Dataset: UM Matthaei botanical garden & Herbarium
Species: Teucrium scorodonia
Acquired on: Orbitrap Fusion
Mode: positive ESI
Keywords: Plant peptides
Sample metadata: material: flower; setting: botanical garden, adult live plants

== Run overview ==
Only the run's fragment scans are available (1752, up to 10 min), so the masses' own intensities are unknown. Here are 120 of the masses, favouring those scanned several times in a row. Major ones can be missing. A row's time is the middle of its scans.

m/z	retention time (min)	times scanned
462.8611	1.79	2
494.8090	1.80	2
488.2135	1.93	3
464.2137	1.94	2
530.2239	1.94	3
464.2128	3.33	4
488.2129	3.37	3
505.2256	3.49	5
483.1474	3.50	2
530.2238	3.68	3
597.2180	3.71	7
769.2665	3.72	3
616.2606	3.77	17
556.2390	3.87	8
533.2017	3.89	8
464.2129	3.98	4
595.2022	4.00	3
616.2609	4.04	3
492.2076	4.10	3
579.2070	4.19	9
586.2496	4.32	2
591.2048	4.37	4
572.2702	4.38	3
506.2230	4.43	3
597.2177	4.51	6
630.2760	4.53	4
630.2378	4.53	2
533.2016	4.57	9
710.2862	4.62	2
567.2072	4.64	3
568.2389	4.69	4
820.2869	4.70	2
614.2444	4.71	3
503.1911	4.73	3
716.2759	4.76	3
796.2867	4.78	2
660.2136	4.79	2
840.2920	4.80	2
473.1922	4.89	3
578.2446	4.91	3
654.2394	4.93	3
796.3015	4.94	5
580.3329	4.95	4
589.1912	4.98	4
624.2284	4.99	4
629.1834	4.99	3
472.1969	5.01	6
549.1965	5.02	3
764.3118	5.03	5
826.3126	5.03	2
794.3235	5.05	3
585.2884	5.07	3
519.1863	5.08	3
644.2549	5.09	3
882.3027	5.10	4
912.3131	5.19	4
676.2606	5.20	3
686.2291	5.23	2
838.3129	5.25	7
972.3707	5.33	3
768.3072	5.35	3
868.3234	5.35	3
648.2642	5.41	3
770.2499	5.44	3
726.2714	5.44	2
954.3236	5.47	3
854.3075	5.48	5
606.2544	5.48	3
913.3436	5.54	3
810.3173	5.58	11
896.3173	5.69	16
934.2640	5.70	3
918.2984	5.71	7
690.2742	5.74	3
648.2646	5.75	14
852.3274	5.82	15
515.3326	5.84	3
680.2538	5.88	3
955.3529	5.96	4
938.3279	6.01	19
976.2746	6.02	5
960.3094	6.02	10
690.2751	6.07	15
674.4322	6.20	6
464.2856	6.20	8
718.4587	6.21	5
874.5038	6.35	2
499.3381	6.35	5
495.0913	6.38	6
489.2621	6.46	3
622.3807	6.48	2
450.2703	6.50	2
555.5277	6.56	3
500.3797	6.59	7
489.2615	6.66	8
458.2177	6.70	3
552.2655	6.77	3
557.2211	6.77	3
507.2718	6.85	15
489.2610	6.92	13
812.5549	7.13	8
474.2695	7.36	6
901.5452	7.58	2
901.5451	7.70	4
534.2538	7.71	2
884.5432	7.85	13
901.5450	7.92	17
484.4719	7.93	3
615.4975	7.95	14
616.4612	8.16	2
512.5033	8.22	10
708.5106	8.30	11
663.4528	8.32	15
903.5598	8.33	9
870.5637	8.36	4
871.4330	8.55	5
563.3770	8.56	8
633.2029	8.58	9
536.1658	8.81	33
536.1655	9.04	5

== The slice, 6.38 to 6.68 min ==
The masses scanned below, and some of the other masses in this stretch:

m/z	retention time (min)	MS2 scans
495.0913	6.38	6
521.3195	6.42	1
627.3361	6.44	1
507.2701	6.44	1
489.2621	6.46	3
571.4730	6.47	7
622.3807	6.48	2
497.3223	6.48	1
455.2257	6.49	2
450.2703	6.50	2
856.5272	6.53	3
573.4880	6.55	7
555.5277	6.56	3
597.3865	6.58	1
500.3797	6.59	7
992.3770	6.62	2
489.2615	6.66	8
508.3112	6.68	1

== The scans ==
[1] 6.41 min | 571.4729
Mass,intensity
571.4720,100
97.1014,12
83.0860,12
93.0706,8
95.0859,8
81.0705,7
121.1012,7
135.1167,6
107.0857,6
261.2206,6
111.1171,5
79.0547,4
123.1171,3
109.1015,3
Best ion formula, uncertain: C37H63O4+.
Fragment ions: 79.0547: C6H7+ | 81.0705: C6H9+ | 83.0860: C6H11+ | 93.0706: C7H9+ | 95.0859: C7H11+ | 97.1014: C7H13+ | 107.0857: C8H11+ | 109.1015: C8H13+ | 111.1171: C8H15+ | 121.1012: C9H13+ | 123.1171: C9H15+ | 135.1167: C10H15+ | 261.2206: C18H29O+ | 571.4720: precursor

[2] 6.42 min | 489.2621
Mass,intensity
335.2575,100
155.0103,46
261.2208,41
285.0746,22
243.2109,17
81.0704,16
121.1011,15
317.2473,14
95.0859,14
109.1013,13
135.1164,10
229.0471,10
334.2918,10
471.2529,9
Best ion formula, uncertain: C24H42O8P+. Likely class: Glycerophospholipids.
Fragment ions: 81.0704: C6H9+ | 95.0859: C7H11+ | 109.1013: C8H13+ | 121.1011: C9H13+ | 135.1164: C10H15+ | 155.0103: C3H8O5P+ | 229.0471: C6H14O7P+ | 243.2109: C18H27+ | 261.2208: C18H29O+ | 285.0746: C9H18O8P+ | 317.2473: C21H33O2+ | 335.2575: C21H35O3+ | 471.2529: C24H40O7P+ (H2O lost)

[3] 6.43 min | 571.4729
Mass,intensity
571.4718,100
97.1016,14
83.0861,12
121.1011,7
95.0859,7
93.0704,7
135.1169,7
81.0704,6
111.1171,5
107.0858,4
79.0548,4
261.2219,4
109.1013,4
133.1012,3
Best ion formula, uncertain: C37H63O4+.
Fragment ions: 79.0548: C6H7+ | 81.0704: C6H9+ | 83.0861: C6H11+ | 93.0704: C7H9+ | 95.0859: C7H11+ | 97.1016: C7H13+ | 107.0858: C8H11+ | 109.1013: C8H13+ | 111.1171: C8H15+ | 121.1011: C9H13+ | 133.1012: C10H13+ | 135.1169: C10H15+ | 261.2219: C18H29O+ | 571.4718: precursor

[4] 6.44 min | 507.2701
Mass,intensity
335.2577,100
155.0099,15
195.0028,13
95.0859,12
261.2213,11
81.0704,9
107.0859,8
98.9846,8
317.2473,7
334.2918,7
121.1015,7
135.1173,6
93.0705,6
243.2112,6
Likely the lipid LPG 18:3 (C24H43O9P, [M+H]+).
Fragment ions: 81.0704: C6H9+ | 93.0705: C7H9+ | 95.0859: C7H11+ | 98.9846: H4O4P+ | 107.0859: C8H11+ | 121.1015: C9H13+ | 135.1173: C10H15+ | 155.0099: C3H8O5P+ | 243.2112: C18H27+ | 261.2213: C18H29O+ | 317.2473: C21H33O2+ | 335.2577: C21H35O3+

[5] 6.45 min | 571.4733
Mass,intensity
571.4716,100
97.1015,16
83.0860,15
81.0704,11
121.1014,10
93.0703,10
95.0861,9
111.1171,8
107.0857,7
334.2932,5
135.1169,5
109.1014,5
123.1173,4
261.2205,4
Best ion formula, uncertain: C37H63O4+.
Fragment ions: 81.0704: C6H9+ | 83.0860: C6H11+ | 93.0703: C7H9+ | 95.0861: C7H11+ | 97.1015: C7H13+ | 107.0857: C8H11+ | 109.1014: C8H13+ | 111.1171: C8H15+ | 121.1014: C9H13+ | 123.1173: C9H15+ | 135.1169: C10H15+ | 261.2205: C18H29O+ | 571.4716: precursor

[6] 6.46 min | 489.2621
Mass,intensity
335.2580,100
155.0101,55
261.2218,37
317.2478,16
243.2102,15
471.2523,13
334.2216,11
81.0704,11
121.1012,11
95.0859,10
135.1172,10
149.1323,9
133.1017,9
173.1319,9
Best ion formula, uncertain: C24H42O8P+. Likely class: Glycerophospholipids.
Fragment ions: 81.0704: C6H9+ | 95.0859: C7H11+ | 121.1012: C9H13+ | 133.1017: C10H13+ | 135.1172: C10H15+ | 149.1323: C11H17+ | 155.0101: C3H8O5P+ | 173.1319: C13H17+ | 243.2102: C18H27+ | 261.2218: C18H29O+ | 317.2478: C21H33O2+ | 335.2580: C21H35O3+ | 471.2523: C24H40O7P+ (H2O lost)

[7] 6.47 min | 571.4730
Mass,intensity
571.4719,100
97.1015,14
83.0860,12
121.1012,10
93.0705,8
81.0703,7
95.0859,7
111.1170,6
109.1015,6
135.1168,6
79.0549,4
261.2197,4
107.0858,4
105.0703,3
Best ion formula, uncertain: C37H63O4+.
Fragment ions: 79.0549: C6H7+ | 81.0703: C6H9+ | 83.0860: C6H11+ | 93.0705: C7H9+ | 95.0859: C7H11+ | 97.1015: C7H13+ | 105.0703: C8H9+ | 107.0858: C8H11+ | 109.1015: C8H13+ | 111.1170: C8H15+ | 121.1012: C9H13+ | 135.1168: C10H15+ | 571.4719: precursor

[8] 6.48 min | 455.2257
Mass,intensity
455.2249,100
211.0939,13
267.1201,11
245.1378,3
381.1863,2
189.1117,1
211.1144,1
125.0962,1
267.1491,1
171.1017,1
Best ion formula, uncertain: C21H36NaO9+.
Fragment ions: 125.0962: C8H13O+ | 171.1017: C9H15O3+ | 189.1117: C9H17O4+ | 211.0939: C9H16NaO4+ | 245.1378: C12H21O5+ | 267.1201: C12H20NaO5+ | 455.2249: precursor

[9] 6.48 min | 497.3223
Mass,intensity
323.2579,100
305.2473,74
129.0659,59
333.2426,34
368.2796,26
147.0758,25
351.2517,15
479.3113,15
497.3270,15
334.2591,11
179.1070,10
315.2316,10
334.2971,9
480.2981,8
The ion is C26H45N2O7+. Likely class: Carboxylic acids and derivatives.
Fragment ions: 129.0659: C5H9N2O2+ | 147.0758: C5H11N2O3+ | 179.1070: C11H15O2+ | 305.2473: C20H33O2+ | 315.2316: C21H31O2+ | 323.2579: C20H35O3+ | 333.2426: C21H33O3+ | 334.2591: C17H36NO5+ | 334.2971: C18H40NO4+ | 351.2517: C21H35O4+ | 368.2796: C21H38NO4+ | 479.3113: C26H43N2O6+ (H2O lost) | 480.2981: C26H42NO7+ (NH3 lost) | 497.3270: precursor

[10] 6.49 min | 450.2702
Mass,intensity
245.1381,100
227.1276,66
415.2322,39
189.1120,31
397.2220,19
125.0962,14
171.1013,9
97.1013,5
Best ion formula, uncertain: C21H40NO9+.
Fragment ions: 97.1013: C7H13+ | 125.0962: C8H13O+ | 171.1013: C9H15O3+ | 189.1120: C9H17O4+ | 227.1276: C12H19O4+ | 245.1381: C12H21O5+ | 397.2220: C21H33O7+ (2 H2O + NH3 lost) | 415.2322: C21H35O8+ (H2O + NH3 lost)

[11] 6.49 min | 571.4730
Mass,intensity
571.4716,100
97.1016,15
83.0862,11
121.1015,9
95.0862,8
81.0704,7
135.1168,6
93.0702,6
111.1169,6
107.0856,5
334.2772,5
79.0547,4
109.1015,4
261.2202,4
Best ion formula, uncertain: C37H63O4+.
Fragment ions: 79.0547: C6H7+ | 81.0704: C6H9+ | 83.0862: C6H11+ | 93.0702: C7H9+ | 95.0862: C7H11+ | 97.1016: C7H13+ | 107.0856: C8H11+ | 109.1015: C8H13+ | 111.1169: C8H15+ | 121.1015: C9H13+ | 135.1168: C10H15+ | 571.4716: precursor

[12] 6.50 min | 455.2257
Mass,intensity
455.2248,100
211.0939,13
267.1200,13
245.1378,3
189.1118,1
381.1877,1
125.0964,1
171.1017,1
Best ion formula, uncertain: C21H36NaO9+.
Fragment ions: 125.0964: C8H13O+ | 171.1017: C9H15O3+ | 189.1118: C9H17O4+ | 211.0939: C9H16NaO4+ | 245.1378: C12H21O5+ | 267.1200: C12H20NaO5+ | 381.1877: C18H30NaO7+ (C3H6O2 lost) | 455.2248: precursor

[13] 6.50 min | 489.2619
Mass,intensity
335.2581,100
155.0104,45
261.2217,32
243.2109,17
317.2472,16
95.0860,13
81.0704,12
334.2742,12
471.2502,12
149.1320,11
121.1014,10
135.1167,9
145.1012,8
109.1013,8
Best ion formula, uncertain: C24H42O8P+. Likely class: Glycerophospholipids.
Fragment ions: 81.0704: C6H9+ | 95.0860: C7H11+ | 109.1013: C8H13+ | 121.1014: C9H13+ | 135.1167: C10H15+ | 145.1012: C11H13+ | 149.1320: C11H17+ | 155.0104: C3H8O5P+ | 243.2109: C18H27+ | 261.2217: C18H29O+ | 317.2472: C21H33O2+ | 335.2581: C21H35O3+ | 471.2502: C24H40O7P+ (H2O lost)

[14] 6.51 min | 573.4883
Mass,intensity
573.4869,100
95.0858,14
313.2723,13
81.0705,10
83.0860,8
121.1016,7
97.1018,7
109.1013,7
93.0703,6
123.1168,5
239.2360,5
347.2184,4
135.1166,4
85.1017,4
Best ion formula, uncertain: C37H65O4+.
Fragment ions: 81.0705: C6H9+ | 83.0860: C6H11+ | 85.1017: C6H13+ | 93.0703: C7H9+ | 95.0858: C7H11+ | 97.1018: C7H13+ | 109.1013: C8H13+ | 121.1016: C9H13+ | 123.1168: C9H15+ | 135.1166: C10H15+ | 239.2360: C16H31O+ | 573.4869: precursor

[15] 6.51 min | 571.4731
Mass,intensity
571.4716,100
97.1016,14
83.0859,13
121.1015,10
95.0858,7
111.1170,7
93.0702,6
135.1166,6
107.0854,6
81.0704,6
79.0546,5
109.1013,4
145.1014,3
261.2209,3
Best ion formula, uncertain: C37H63O4+.
Fragment ions: 79.0546: C6H7+ | 81.0704: C6H9+ | 83.0859: C6H11+ | 93.0702: C7H9+ | 95.0858: C7H11+ | 97.1016: C7H13+ | 107.0854: C8H11+ | 109.1013: C8H13+ | 111.1170: C8H15+ | 121.1015: C9H13+ | 135.1166: C10H15+ | 145.1014: C11H13+ | 261.2209: C18H29O+ | 571.4716: precursor

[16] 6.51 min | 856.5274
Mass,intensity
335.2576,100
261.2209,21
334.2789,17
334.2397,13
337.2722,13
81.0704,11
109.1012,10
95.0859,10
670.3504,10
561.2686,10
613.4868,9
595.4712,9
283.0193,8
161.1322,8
Low-mass fragments fit 161.1322 C12H17+, 109.1012 C8H13+, 95.0859 C7H11+, 81.0704 C6H9+.

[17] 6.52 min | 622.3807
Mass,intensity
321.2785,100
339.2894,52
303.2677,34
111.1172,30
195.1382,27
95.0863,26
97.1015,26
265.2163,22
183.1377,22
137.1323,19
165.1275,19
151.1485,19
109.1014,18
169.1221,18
Ranked ion formulas (unconfirmed): C30H56NO12+, score 0.54. Assuming C30H56NO12+: assigned ions: 339.2894 C21H39O3+, 321.2785 C21H37O2+, 303.2677 C21H35O+, 265.2163 C17H29O2+, 195.1382 C12H19O2+, 183.1377 C11H19O2+, 169.1221 C10H17O2+, 165.1275 C11H17O+, 151.1485 C11H19+, 137.1323 C10H17+, 111.1172 C8H15+, 109.1014 C8H13+, 97.1015 C7H13+, 95.0863 C7H11+.

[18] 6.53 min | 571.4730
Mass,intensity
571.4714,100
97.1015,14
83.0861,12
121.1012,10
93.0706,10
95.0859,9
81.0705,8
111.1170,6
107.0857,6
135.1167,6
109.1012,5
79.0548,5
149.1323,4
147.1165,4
Best ion formula, uncertain: C37H63O4+.
Fragment ions: 79.0548: C6H7+ | 81.0705: C6H9+ | 83.0861: C6H11+ | 93.0706: C7H9+ | 95.0859: C7H11+ | 97.1015: C7H13+ | 107.0857: C8H11+ | 109.1012: C8H13+ | 111.1170: C8H15+ | 121.1012: C9H13+ | 135.1167: C10H15+ | 147.1165: C11H15+ | 149.1323: C11H17+ | 571.4714: precursor

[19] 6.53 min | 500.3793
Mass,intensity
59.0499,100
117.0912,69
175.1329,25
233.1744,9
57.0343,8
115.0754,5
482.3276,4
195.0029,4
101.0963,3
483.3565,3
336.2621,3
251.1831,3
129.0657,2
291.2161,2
Likely PPG (8), CC(O)COC(C)COC(C)COC(C)COC(C)COC(C)COC(C)COC(C)CO (C24H50O9, [M+NH4]+). Likely class: Organooxygen compounds.
Fragment ions: 57.0343: C3H5O+ | 59.0499: C3H7O+ | 115.0754: C6H11O2+ | 117.0912: C6H13O2+ | 175.1329: C9H19O3+ | 233.1744: C12H25O4+
Chance of each structure for C24H50O9 [M+NH4]+: PPG (8), CC(O)COC(C)COC(C)COC(C)COC(C)COC(C)COC(C)COC(C)CO 0.72 | CC(O)COC(C)COC(C)COC(C)COCC(C)OCC(C)OCC(C)OCC(C)O 0.06 | not listed 0.22

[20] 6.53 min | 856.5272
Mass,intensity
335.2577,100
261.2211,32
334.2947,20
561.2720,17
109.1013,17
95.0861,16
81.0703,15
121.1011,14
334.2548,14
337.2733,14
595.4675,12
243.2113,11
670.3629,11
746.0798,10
Low-mass fragments fit 121.1011 C9H13+, 109.1013 C8H13+, 95.0861 C7H11+, 81.0703 C6H9+.

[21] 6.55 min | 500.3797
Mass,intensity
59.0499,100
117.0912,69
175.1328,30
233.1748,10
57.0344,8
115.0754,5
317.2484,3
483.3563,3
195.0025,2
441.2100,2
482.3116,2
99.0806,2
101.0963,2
Likely PPG (8), CC(O)COC(C)COC(C)COC(C)COC(C)COC(C)COC(C)COC(C)CO (C24H50O9, [M+NH4]+). Likely class: Organooxygen compounds.
Fragment ions: 57.0344: C3H5O+ | 59.0499: C3H7O+ | 115.0754: C6H11O2+ | 117.0912: C6H13O2+ | 175.1328: C9H19O3+ | 233.1748: C12H25O4+
Chance of each structure for C24H50O9 [M+NH4]+: PPG (8), CC(O)COC(C)COC(C)COC(C)COC(C)COC(C)COC(C)COC(C)CO 0.72 | CC(O)COC(C)COC(C)COC(C)COCC(C)OCC(C)OCC(C)OCC(C)O 0.06 | not listed 0.22

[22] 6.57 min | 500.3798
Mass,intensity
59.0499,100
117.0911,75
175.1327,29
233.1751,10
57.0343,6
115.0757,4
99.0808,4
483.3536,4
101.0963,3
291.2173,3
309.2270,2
Likely PPG (8), CC(O)COC(C)COC(C)COC(C)COC(C)COC(C)COC(C)COC(C)CO (C24H50O9, [M+NH4]+). Likely class: Organooxygen compounds.
Fragment ions: 57.0343: C3H5O+ | 59.0499: C3H7O+ | 99.0808: C6H11O+ | 115.0757: C6H11O2+ | 117.0911: C6H13O2+ | 175.1327: C9H19O3+ | 233.1751: C12H25O4+ | 483.3536: C24H51O9+ (NH3 lost)
Chance of each structure for C24H50O9 [M+NH4]+: PPG (8), CC(O)COC(C)COC(C)COC(C)COC(C)COC(C)COC(C)COC(C)CO 0.72 | CC(O)COC(C)COC(C)COC(C)COCC(C)OCC(C)OCC(C)OCC(C)O 0.06 | not listed 0.22

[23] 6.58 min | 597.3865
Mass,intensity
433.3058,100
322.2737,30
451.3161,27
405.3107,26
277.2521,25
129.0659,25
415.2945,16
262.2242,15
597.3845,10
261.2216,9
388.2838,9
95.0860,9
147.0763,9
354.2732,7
Low-mass fragments fit 147.0763 C5H11N2O3+, 129.0659 C5H9N2O2+, 95.0860 C7H11+. Ranked ion formulas (unconfirmed): C33H54N2NaO6+, score 0.14.

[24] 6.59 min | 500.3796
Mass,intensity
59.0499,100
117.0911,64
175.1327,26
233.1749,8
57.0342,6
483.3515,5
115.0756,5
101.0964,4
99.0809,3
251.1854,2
Likely PPG (8), CC(O)COC(C)COC(C)COC(C)COC(C)COC(C)COC(C)COC(C)CO (C24H50O9, [M+NH4]+). Likely class: Organooxygen compounds.
Fragment ions: 57.0342: C3H5O+ | 59.0499: C3H7O+ | 115.0756: C6H11O2+ | 117.0911: C6H13O2+ | 175.1327: C9H19O3+ | 233.1749: C12H25O4+ | 483.3515: C24H51O9+ (NH3 lost)
Chance of each structure for C24H50O9 [M+NH4]+: PPG (8), CC(O)COC(C)COC(C)COC(C)COC(C)COC(C)COC(C)COC(C)CO 0.72 | CC(O)COC(C)COC(C)COC(C)COCC(C)OCC(C)OCC(C)OCC(C)O 0.06 | not listed 0.22

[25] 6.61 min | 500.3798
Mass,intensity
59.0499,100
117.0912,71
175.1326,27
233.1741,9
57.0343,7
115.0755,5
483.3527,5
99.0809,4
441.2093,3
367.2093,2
Likely PPG (8), CC(O)COC(C)COC(C)COC(C)COC(C)COC(C)COC(C)COC(C)CO (C24H50O9, [M+NH4]+). Likely class: Organooxygen compounds.
Fragment ions: 57.0343: C3H5O+ | 59.0499: C3H7O+ | 99.0809: C6H11O+ | 115.0755: C6H11O2+ | 117.0912: C6H13O2+ | 175.1326: C9H19O3+ | 233.1741: C12H25O4+ | 483.3527: C24H51O9+ (NH3 lost)
Chance of each structure for C24H50O9 [M+NH4]+: PPG (8), CC(O)COC(C)COC(C)COC(C)COC(C)COC(C)COC(C)COC(C)CO 0.72 | CC(O)COC(C)COC(C)COC(C)COCC(C)OCC(C)OCC(C)OCC(C)O 0.06 | not listed 0.22

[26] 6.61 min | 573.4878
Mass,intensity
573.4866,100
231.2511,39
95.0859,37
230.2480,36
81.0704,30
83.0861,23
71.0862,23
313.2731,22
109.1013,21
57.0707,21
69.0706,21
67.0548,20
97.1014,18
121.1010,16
Best ion formula, uncertain: C37H65O4+.
Fragment ions: 57.0707: C4H9+ | 67.0548: C5H7+ | 69.0706: C5H9+ | 71.0862: C5H11+ | 81.0704: C6H9+ | 83.0861: C6H11+ | 95.0859: C7H11+ | 97.1014: C7H13+ | 109.1013: C8H13+ | 121.1010: C9H13+ | 313.2731: C19H37O3+ | 573.4866: precursor

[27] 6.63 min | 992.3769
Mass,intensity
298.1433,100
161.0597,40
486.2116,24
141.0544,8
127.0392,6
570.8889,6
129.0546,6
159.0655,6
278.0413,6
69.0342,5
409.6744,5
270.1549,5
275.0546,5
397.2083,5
Low-mass fragments fit 127.0392 C6H7O3+, 69.0342 C4H5O+.

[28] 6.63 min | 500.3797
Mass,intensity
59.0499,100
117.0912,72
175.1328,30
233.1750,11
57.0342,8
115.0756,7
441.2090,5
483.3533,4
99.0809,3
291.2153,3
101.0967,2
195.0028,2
Likely PPG (8), CC(O)COC(C)COC(C)COC(C)COC(C)COC(C)COC(C)COC(C)CO (C24H50O9, [M+NH4]+). Likely class: Organooxygen compounds.
Fragment ions: 57.0342: C3H5O+ | 59.0499: C3H7O+ | 115.0756: C6H11O2+ | 117.0912: C6H13O2+ | 175.1328: C9H19O3+ | 233.1750: C12H25O4+ | 483.3533: C24H51O9+ (NH3 lost)
Chance of each structure for C24H50O9 [M+NH4]+: PPG (8), CC(O)COC(C)COC(C)COC(C)COC(C)COC(C)COC(C)COC(C)CO 0.72 | CC(O)COC(C)COC(C)COC(C)COCC(C)OCC(C)OCC(C)OCC(C)O 0.06 | not listed 0.22

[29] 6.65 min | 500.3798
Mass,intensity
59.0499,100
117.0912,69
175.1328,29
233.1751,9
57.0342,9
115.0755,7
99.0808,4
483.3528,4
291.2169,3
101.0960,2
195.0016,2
Likely PPG (8), CC(O)COC(C)COC(C)COC(C)COC(C)COC(C)COC(C)COC(C)CO (C24H50O9, [M+NH4]+). Likely class: Organooxygen compounds.
Fragment ions: 57.0342: C3H5O+ | 59.0499: C3H7O+ | 99.0808: C6H11O+ | 115.0755: C6H11O2+ | 117.0912: C6H13O2+ | 175.1328: C9H19O3+ | 233.1751: C12H25O4+
Chance of each structure for C24H50O9 [M+NH4]+: PPG (8), CC(O)COC(C)COC(C)COC(C)COC(C)COC(C)COC(C)COC(C)CO 0.72 | CC(O)COC(C)COC(C)COC(C)COCC(C)OCC(C)OCC(C)OCC(C)O 0.06 | not listed 0.22

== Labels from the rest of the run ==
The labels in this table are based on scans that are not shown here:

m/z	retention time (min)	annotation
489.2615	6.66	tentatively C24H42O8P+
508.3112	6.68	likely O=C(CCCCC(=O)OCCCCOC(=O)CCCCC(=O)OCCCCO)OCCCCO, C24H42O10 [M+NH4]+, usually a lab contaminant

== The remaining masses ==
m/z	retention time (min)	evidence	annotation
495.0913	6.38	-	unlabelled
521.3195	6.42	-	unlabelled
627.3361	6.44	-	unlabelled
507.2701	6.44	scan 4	likely LPG 18:3, C24H43O9P [M+H]+
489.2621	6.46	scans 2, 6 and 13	tentatively C24H42O8P+
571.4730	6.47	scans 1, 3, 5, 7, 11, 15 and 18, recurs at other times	tentatively C37H63O4+ (perhaps background, or a peak's tail)
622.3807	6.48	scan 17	unlabelled
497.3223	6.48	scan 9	C26H45N2O7+
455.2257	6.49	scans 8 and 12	tentatively C21H36NaO9+
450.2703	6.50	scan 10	tentatively C21H40NO9+
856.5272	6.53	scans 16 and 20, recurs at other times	unlabelled (perhaps background, or a peak's tail)
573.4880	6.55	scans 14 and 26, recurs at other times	tentatively C37H65O4+ (perhaps background, or a peak's tail)
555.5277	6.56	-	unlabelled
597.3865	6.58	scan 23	unlabelled
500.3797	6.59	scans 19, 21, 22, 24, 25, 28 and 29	likely PPG (8), C24H50O9 [M+NH4]+, usually a lab contaminant
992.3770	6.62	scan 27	unlabelled